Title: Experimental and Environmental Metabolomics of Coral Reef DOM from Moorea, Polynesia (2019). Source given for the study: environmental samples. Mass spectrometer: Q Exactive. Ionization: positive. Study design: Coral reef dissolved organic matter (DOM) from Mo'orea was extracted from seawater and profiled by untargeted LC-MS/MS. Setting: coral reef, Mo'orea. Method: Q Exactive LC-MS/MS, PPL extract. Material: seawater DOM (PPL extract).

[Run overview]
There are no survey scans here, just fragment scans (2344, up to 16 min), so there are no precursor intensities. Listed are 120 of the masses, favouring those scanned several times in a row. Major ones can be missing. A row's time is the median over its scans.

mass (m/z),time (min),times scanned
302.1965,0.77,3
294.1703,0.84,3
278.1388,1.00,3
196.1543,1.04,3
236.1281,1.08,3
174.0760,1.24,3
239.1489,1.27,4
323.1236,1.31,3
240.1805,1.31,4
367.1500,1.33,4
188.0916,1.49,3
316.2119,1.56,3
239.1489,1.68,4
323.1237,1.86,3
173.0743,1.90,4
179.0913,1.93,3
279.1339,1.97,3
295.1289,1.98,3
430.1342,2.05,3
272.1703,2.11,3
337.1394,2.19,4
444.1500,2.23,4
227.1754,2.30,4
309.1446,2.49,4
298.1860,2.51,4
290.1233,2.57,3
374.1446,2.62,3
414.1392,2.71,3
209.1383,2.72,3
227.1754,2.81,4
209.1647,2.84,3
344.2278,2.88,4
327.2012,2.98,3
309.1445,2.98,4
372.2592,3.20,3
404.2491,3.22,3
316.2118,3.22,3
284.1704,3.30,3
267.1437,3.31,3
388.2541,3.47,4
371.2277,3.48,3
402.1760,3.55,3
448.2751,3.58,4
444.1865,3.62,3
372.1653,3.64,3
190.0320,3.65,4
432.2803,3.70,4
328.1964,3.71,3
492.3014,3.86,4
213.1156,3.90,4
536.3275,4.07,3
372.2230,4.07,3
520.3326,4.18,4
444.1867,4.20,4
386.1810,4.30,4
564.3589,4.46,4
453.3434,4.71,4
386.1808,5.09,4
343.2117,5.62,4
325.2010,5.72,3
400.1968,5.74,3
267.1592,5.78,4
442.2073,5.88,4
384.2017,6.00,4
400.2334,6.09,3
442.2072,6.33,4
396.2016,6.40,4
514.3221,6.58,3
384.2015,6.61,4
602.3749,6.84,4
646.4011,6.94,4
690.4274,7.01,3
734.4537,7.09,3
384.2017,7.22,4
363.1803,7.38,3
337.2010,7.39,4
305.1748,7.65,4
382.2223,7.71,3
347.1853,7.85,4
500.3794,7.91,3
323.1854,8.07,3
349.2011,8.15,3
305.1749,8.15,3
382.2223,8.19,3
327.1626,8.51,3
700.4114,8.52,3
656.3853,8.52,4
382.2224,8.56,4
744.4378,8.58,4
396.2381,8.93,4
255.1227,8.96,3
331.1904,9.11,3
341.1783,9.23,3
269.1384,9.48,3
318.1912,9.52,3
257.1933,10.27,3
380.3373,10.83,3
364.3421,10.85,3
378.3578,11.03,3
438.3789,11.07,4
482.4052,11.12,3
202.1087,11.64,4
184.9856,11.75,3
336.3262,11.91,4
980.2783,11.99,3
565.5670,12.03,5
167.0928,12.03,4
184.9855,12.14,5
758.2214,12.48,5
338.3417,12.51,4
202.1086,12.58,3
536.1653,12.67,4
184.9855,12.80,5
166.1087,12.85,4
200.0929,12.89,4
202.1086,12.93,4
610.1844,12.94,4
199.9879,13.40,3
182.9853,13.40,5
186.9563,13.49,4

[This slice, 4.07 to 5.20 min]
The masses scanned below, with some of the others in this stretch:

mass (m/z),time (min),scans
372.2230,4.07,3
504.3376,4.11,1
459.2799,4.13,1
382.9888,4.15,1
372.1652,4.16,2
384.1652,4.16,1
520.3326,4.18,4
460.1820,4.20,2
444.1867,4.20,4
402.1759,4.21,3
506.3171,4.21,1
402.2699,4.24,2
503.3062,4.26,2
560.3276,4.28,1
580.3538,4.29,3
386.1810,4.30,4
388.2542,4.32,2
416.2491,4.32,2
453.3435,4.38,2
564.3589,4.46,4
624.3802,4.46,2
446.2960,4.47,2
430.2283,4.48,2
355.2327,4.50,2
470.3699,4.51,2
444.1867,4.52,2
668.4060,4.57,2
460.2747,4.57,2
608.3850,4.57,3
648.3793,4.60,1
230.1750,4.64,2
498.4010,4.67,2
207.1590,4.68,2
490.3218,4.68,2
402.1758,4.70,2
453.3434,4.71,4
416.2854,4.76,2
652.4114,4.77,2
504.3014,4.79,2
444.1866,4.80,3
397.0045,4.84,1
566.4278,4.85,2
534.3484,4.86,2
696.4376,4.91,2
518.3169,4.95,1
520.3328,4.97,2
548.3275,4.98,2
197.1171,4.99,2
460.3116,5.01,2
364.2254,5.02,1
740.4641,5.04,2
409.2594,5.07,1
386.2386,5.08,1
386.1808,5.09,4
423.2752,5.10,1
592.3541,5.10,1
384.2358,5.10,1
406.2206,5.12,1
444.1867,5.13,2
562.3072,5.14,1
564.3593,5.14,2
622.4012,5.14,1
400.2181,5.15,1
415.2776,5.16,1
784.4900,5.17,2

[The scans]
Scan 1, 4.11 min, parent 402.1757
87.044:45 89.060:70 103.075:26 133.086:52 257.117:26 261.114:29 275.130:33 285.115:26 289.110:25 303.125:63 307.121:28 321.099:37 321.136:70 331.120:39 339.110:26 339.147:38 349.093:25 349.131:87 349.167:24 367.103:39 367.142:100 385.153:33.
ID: The ion is C18H28NO9+. This scan alone may not settle the call.

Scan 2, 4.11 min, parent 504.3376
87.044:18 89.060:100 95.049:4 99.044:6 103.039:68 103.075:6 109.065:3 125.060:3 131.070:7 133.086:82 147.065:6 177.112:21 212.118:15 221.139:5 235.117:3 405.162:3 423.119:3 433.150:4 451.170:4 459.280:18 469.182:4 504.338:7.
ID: Ion C22H50NO11+, likely [M+NH4]+ of C22H46O11; structure open.
Assigned peaks: 504.338 = C22H50NO11+ (precursor); 459.280 = C20H43O11+ (loss of C2H7N); 221.139 = C10H21O5+; 177.112 = C8H17O4+; 147.065 = C6H11O4+; 133.086 = C6H13O3+; 131.070 = C6H11O3+; 103.075 = C5H11O2+; 103.039 = C4H7O3+; 99.044 = C5H7O2+; 89.060 = C4H9O2+; 87.044 = C4H7O2+

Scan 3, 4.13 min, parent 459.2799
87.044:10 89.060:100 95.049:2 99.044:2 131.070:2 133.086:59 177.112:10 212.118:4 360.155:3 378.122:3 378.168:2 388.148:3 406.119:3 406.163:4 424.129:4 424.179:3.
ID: Likely decaethylene glycol, OCCOCCOCCOCCOCCOCCOCCOCCOCCOCCO (C20H42O11, [M+H]+). Class: Organooxygen compounds.
Assigned peaks: 177.112 = C8H17O4+ (piece *CCOCCOCCOCCO); 133.086 = C6H13O3+ (piece *CCOCCOCCO); 89.060 = C4H9O2+ (piece *CCOCCO); 87.044 = C4H7O2+
Ranked candidates for C20H42O11 [M+H]+: decaethylene glycol, OCCOCCOCCOCCOCCOCCOCCOCCOCCOCCO 88%; not listed 12%

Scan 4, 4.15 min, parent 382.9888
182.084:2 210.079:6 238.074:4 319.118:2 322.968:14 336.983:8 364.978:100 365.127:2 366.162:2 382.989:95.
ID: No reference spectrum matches. Formula candidates: C13H17BrClO6+ 0.27. Neutral losses: H2O to 364.978, C2H4O2 to 322.968.

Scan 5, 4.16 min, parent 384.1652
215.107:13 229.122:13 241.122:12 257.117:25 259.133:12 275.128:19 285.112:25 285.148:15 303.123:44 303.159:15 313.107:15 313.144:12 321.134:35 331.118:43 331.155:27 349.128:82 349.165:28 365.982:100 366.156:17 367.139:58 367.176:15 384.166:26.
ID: Ion C18H26NO8+, likely [M+NH4]+ of C18H22O8; structure open.
Assigned peaks: 384.166 = C18H26NO8+ (precursor); 367.139 = C18H23O8+ (loss of NH3); 349.128 = C18H21O7+ (loss of H2O + NH3); 331.118 = C18H19O6+ (loss of 2 H2O + NH3); 321.134 = C17H21O6+ (loss of CH5NO2); 313.107 = C18H17O5+; 303.123 = C17H19O5+; 285.112 = C17H17O4+; 275.128 = C16H19O4+; 259.133 = C16H19O3+; 257.117 = C16H17O3+; 241.122 = C16H17O2+; 229.122 = C15H17O2+; 215.107 = C14H15O2+

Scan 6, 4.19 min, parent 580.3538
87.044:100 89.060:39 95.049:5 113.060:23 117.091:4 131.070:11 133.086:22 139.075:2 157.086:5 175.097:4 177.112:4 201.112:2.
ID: Ion formula probably C24H54NO14+.
Assigned peaks: 177.112 = C8H17O4+; 157.086 = C8H13O3+; 133.086 = C6H13O3+; 131.070 = C6H11O3+; 117.091 = C6H13O2+; 113.060 = C6H9O2+; 95.049 = C6H7O+; 89.060 = C4H9O2+; 87.044 = C4H7O2+
Ranked candidates for C24H50O14 [M+NH4]+: OCCOCCOCCOCCOCCOCCOCCOCCOCCOCCOCCOCCOO 20%; OCCOCCOCCOCCOCCOCCOOCCOCCOCCOCCOCCOCCO 4%; not listed 76%

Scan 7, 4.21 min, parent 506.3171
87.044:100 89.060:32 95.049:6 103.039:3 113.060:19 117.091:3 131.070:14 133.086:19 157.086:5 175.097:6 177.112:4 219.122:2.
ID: Ion formula probably C21H48NO12+. Class: Organooxygen compounds.
Assigned peaks: 177.112 = C8H17O4+; 175.097 = C8H15O4+; 157.086 = C8H13O3+; 133.086 = C6H13O3+; 131.070 = C6H11O3+; 113.060 = C6H9O2+; 95.049 = C6H7O+; 89.060 = C4H9O2+; 87.044 = C4H7O2+
Ranked candidates for C21H44O12 [M+NH4]+: OCCOCCOCC(COCCOCCO)(COCCOCCO)COCCOCCO 10%; COC(O)COCCOCCOCCOCCOCCOCCOCCOCCOCCO 5%; not listed 85%

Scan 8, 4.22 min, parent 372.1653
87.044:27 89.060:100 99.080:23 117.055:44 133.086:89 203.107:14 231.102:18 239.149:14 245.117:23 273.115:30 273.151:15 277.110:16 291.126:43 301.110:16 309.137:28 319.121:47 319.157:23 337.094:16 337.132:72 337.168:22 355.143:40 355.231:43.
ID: The ion is C17H26NO8+. This scan alone may not settle the call.

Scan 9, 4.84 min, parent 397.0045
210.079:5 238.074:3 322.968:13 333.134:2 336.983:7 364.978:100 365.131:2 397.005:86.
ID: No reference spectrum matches. Formula: undetermined. Neutral losses: CH4O to 364.978.

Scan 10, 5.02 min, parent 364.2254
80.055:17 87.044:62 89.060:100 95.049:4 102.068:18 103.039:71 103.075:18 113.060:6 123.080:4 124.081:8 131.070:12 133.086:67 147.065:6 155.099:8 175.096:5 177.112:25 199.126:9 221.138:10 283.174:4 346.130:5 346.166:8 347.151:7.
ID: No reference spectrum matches. Formula: undetermined. Fragments with one fitting formula: 147.065 C6H11O4+, 133.086 C6H13O3+, 131.070 C6H11O3+, 113.060 C6H9O2+, 103.075 C5H11O2+, 103.039 C4H7O3+, 89.060 C4H9O2+, 87.044 C4H7O2+. Often a marker: 133.086 (polyethylene glycol unit), 89.060 (polyethylene glycol unit); isomers are possible.

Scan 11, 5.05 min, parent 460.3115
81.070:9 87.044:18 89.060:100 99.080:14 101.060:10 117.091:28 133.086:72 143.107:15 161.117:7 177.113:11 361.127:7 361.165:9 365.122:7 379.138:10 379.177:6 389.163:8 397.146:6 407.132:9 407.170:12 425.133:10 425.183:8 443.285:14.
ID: Ion C20H46NO10+, likely [M+NH4]+ of C20H42O10; structure open. This scan alone may not settle the call.
Assigned peaks: 443.285 = C20H43O10+ (loss of NH3); 177.113 = C8H17O4+; 161.117 = C8H17O3+; 143.107 = C8H15O2+; 133.086 = C6H13O3+; 117.091 = C6H13O2+; 101.060 = C5H9O2+; 99.080 = C6H11O+; 89.060 = C4H9O2+; 87.044 = C4H7O2+; 81.070 = C6H9+

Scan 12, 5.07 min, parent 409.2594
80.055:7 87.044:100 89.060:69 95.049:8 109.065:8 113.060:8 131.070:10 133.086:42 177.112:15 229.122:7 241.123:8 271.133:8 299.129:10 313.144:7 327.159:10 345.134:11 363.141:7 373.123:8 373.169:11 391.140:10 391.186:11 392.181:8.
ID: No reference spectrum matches. Formula candidates: C23H37O6+ 0.18. Fragments with one fitting formula: 133.086 C6H13O3+, 131.070 C6H11O3+, 113.060 C6H9O2+, 109.065 C7H9O+, 95.049 C6H7O+, 89.060 C4H9O2+, 87.044 C4H7O2+. Often a marker: 133.086 (polyethylene glycol unit), 89.060 (polyethylene glycol unit); isomers are possible.

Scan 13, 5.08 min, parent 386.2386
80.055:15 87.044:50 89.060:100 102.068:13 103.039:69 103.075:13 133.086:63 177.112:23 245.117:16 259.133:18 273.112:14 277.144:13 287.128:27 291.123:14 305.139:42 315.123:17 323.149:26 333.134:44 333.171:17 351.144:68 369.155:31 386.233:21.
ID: Ion C16H36NO9+, likely [M+NH4]+ of C16H32O9; structure open. Much of the strong signal is not assigned to this ion.

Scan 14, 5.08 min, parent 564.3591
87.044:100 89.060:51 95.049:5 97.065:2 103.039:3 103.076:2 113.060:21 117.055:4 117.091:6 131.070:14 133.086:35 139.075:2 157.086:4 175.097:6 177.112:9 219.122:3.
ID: Likely dodecaethylene glycol, OCCOCCOCCOCCOCCOCCOCCOCCOCCOCCOCCOCCO (C24H50O13, [M+NH4]+). Class: Organooxygen compounds.
Assigned peaks: 177.112 = C8H17O4+ (piece *CCOCCOCCOCCO); 175.097 = C8H15O4+; 157.086 = C8H13O3+; 133.086 = C6H13O3+ (piece *CCOCCOCCO); 131.070 = C6H11O3+; 117.091 = C6H13O2+; 117.055 = C5H9O3+; 113.060 = C6H9O2+; 95.049 = C6H7O+; 89.060 = C4H9O2+ (piece *CCOCCO); 87.044 = C4H7O2+
Ranked candidates for C24H50O13 [M+NH4]+: dodecaethylene glycol, OCCOCCOCCOCCOCCOCCOCCOCCOCCOCCOCCOCCO 86%; not listed 14%

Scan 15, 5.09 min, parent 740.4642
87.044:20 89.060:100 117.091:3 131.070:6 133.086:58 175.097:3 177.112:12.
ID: Likely HO-PEG16-OH, OCCOCCOCCOCCOCCOCCOCCOCCOCCOCCOCCOCCOCCOCCOCCOCCO (C32H66O17, [M+NH4]+).
Assigned peaks: 177.112 = C8H17O4+ (piece *CCOCCOCCOCCO); 133.086 = C6H13O3+ (piece *CCOCCOCCO); 131.070 = C6H11O3+; 89.060 = C4H9O2+ (piece *CCOCCO); 87.044 = C4H7O2+
Ranked candidates for C32H66O17 [M+NH4]+: HO-PEG16-OH, OCCOCCOCCOCCOCCOCCOCCOCCOCCOCCOCCOCCOCCOCCOCCOCCO 84%; not listed 16%

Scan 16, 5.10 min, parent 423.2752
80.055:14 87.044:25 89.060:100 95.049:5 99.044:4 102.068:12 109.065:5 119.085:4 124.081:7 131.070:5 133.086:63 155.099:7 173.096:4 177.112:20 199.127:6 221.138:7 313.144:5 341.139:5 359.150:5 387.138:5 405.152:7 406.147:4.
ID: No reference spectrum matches. Formula: undetermined. Fragments with one fitting formula: 133.086 C6H13O3+, 109.065 C7H9O+, 95.049 C6H7O+, 89.060 C4H9O2+, 87.044 C4H7O2+. Often a marker: 133.086 (polyethylene glycol unit), 89.060 (polyethylene glycol unit); isomers are possible.

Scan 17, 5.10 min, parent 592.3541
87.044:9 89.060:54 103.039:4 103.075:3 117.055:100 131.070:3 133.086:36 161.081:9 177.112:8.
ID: Likely COC(=O)COCCOCCOCCOCCOCCOCCOCCOCCOCCOCCOCCO (C25H50O14, [M+NH4]+). Class: Carboxylic acids and derivatives.
Assigned peaks: 177.112 = C8H17O4+ (piece *CCOCCOCCOCCO); 161.081 = C7H13O4+; 133.086 = C6H13O3+ (piece *CCOCCOCCO); 117.055 = C5H9O3+; 89.060 = C4H9O2+ (piece *CCOCCO); 87.044 = C4H7O2+
Ranked candidates for C25H50O14 [M+NH4]+: COC(=O)COCCOCCOCCOCCOCCOCCOCCOCCOCCOCCOCCO 74%; not listed 26%

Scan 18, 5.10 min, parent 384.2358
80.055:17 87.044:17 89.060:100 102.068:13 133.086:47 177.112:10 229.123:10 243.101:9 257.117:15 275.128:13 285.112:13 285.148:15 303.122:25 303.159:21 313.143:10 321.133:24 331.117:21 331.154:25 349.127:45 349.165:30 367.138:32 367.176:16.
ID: Ion formula probably C18H35NNaO6+. This ion alone may not settle the call. Much of the strong signal is not assigned to this ion.

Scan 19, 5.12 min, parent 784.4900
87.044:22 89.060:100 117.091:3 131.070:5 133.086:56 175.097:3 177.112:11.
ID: Likely HO-PEG17-OH, OCCOCCOCCOCCOCCOCCOCCOCCOCCOCCOCCOCCOCCOCCOCCOCCOCCO (C34H70O18, [M+NH4]+). Class: Organooxygen compounds.
Assigned peaks: 177.112 = C8H17O4+ (piece *CCOCCOCCOCCO); 133.086 = C6H13O3+ (piece *CCOCCOCCO); 131.070 = C6H11O3+; 89.060 = C4H9O2+ (piece *CCOCCO); 87.044 = C4H7O2+
Ranked candidates for C34H70O18 [M+NH4]+: HO-PEG17-OH, OCCOCCOCCOCCOCCOCCOCCOCCOCCOCCOCCOCCOCCOCCOCCOCCOCCO 87%; not listed 13%

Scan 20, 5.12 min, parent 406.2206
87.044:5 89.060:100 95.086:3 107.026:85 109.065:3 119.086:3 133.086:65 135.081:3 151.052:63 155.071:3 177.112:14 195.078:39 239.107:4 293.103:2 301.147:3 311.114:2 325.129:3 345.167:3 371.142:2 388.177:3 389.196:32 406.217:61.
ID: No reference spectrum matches. Formula: undetermined. Fragments with one fitting formula: 133.086 C6H13O3+, 89.060 C4H9O2+, 87.044 C4H7O2+. Often a marker: 133.086 (polyethylene glycol unit), 89.060 (polyethylene glycol unit); isomers are possible.

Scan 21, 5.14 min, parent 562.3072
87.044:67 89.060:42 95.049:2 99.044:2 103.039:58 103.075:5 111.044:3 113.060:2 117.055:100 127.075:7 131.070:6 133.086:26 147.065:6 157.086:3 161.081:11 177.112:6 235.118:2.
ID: [M+NH4]+ of C23H44O14; best candidate, uncertain: COC(=O)COCCOCCOCCOCCOCCOCCOCCOCCOCCOCC(=O)O.
Assigned peaks: 177.112 = C8H17O4+; 161.081 = C7H13O4+; 147.065 = C6H11O4+; 133.086 = C6H13O3+; 131.070 = C6H11O3+; 127.075 = C7H11O2+; 117.055 = C5H9O3+; 103.075 = C5H11O2+; 103.039 = C4H7O3+; 89.060 = C4H9O2+; 87.044 = C4H7O2+
Ranked candidates for C23H44O14 [M+NH4]+: COC(=O)COCCOCCOCCOCCOCCOCCOCCOCCOCCOCC(=O)O 61%; not listed 39%

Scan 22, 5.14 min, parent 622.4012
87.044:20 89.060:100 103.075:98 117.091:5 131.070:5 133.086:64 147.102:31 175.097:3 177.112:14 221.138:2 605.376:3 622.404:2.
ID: [M+NH4]+ of C27H56O14; best candidate, uncertain: COCCOCCOCCOCCOCCOCCOCCOCCOCCOCCOCCOCCOCCO. Class: Organooxygen compounds.
Assigned peaks: 622.404 = C27H60NO14+ (precursor); 177.112 = C8H17O4+; 147.102 = C7H15O3+; 133.086 = C6H13O3+; 131.070 = C6H11O3+; 117.091 = C6H13O2+; 103.075 = C5H11O2+; 89.060 = C4H9O2+; 87.044 = C4H7O2+
Ranked candidates for C27H56O14 [M+NH4]+: COCCOCCOCCOCCOCCOCCOCCOCCOCCOCCOCCOCCOCCO 65%; not listed 35%

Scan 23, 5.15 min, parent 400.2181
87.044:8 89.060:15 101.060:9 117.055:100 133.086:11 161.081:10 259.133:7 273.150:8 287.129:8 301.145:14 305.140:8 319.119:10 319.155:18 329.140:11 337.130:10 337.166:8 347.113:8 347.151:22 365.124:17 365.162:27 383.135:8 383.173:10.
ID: Tentatively COC(=O)COCCOCCOCCOCCOCCOCC(=O)OC or a related isomer (C16H30O10, [M+NH4]+).

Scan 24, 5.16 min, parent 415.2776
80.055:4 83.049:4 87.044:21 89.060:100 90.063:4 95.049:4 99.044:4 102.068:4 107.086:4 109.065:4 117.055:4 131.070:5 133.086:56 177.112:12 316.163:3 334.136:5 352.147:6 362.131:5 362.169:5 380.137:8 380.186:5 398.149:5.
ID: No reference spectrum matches. Formula: undetermined. Fragments with one fitting formula: 133.086 C6H13O3+, 131.070 C6H11O3+, 89.060 C4H9O2+, 87.044 C4H7O2+. Often a marker: 133.086 (polyethylene glycol unit), 89.060 (polyethylene glycol unit); isomers are possible.

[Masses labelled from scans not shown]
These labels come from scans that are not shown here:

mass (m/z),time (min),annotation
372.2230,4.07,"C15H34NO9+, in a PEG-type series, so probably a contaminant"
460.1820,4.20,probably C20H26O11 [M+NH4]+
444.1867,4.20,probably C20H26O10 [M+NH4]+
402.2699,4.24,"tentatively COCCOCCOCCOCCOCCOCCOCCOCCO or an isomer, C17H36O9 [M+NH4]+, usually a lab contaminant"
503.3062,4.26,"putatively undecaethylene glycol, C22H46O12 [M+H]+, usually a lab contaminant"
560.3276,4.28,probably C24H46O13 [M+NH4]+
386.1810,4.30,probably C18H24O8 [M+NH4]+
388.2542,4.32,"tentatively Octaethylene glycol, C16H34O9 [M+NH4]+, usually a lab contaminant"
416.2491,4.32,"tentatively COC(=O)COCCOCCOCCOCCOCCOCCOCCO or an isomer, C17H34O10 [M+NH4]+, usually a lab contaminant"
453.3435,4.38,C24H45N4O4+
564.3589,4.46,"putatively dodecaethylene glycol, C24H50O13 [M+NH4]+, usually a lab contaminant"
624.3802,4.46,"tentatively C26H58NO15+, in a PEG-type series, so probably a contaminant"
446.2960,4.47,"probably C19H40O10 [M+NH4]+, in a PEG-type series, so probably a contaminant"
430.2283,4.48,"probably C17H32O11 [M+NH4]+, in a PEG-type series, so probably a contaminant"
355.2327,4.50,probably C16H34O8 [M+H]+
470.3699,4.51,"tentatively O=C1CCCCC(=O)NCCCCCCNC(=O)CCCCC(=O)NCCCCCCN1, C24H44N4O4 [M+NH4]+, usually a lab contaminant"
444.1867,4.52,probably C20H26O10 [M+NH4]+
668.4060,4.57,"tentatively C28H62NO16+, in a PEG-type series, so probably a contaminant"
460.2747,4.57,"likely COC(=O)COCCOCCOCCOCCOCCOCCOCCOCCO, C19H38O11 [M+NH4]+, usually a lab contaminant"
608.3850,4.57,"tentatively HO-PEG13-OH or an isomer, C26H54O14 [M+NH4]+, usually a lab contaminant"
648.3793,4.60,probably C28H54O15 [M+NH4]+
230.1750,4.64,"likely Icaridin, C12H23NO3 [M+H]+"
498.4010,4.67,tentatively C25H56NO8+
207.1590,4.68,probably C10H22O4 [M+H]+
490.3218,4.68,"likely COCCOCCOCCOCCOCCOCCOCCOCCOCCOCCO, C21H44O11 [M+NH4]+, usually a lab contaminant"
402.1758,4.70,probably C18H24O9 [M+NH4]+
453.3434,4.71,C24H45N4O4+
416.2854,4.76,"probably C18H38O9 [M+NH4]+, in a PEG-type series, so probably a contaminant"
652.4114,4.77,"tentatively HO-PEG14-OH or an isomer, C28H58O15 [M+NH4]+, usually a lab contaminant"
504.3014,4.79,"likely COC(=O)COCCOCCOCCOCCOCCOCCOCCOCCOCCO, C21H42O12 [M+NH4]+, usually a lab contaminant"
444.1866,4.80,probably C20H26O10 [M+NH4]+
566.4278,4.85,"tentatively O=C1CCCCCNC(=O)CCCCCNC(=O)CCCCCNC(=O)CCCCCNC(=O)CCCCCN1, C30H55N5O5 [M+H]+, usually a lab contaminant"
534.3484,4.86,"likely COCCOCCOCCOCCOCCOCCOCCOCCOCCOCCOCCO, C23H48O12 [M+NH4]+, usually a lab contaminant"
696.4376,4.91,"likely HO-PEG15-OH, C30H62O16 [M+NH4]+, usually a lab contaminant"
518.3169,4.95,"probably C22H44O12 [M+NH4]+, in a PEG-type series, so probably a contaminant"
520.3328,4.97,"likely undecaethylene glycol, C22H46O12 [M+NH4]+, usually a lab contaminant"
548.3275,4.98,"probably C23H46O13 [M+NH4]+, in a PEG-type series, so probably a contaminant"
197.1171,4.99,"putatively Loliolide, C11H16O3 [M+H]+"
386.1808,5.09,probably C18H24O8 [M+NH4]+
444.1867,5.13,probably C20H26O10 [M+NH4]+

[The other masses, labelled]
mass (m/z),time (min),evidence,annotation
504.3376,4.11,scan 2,"probably C22H46O11 [M+NH4]+, in a PEG-type series, so probably a contaminant"
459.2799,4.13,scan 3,"likely decaethylene glycol, C20H42O11 [M+H]+, usually a lab contaminant"
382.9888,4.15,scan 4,not assigned
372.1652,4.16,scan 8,probably C17H26NO8+
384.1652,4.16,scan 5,probably C18H22O8 [M+NH4]+
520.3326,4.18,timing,"probably [M+NH4]+ of the molecule that gives 503.3062 (putatively undecaethylene glycol), usually a lab contaminant"
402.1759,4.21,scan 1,probably C18H28NO9+
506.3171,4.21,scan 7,"tentatively C21H48NO12+, in a PEG-type series, so probably a contaminant"
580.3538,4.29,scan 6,"tentatively C24H54NO14+, in a PEG-type series, so probably a contaminant"
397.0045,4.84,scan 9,not assigned
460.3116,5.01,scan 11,"probably C20H42O10 [M+NH4]+, in a PEG-type series, so probably a contaminant"
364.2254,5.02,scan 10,not assigned
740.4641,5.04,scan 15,"likely HO-PEG16-OH, C32H66O17 [M+NH4]+, usually a lab contaminant"
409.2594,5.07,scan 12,not assigned
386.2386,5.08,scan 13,"probably C16H32O9 [M+NH4]+ (the spectrum may be mixed), in a PEG-type series, so probably a contaminant"
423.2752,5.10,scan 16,not assigned
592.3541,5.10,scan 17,"likely COC(=O)COCCOCCOCCOCCOCCOCCOCCOCCOCCOCCOCCO, C25H50O14 [M+NH4]+, usually a lab contaminant"
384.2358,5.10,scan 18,tentatively C18H35NNaO6+ (the spectrum may be mixed)
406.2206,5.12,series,"likely a PEG-type polymer or detergent, in a series with steps of C2H4O"
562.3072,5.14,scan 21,"tentatively COC(=O)COCCOCCOCCOCCOCCOCCOCCOCCOCCOCC(=O)O, C23H44O14 [M+NH4]+, usually a lab contaminant"
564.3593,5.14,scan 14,"likely dodecaethylene glycol, C24H50O13 [M+NH4]+, usually a lab contaminant"
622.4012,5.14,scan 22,"tentatively COCCOCCOCCOCCOCCOCCOCCOCCOCCOCCOCCOCCOCCO, C27H56O14 [M+NH4]+, usually a lab contaminant"
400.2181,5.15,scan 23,"tentatively COC(=O)COCCOCCOCCOCCOCCOCC(=O)OC or an isomer, C16H30O10 [M+NH4]+, usually a lab contaminant"
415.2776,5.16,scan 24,not assigned
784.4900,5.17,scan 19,"likely HO-PEG17-OH, C34H70O18 [M+NH4]+, usually a lab contaminant"

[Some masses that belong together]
- At 4.26 min, 2 masses probably come from one molecule, putatively undecaethylene glycol (C22H46O12), usually a lab contaminant: 503.3062 [M+H]+ and 520.3326 [M+NH4]+.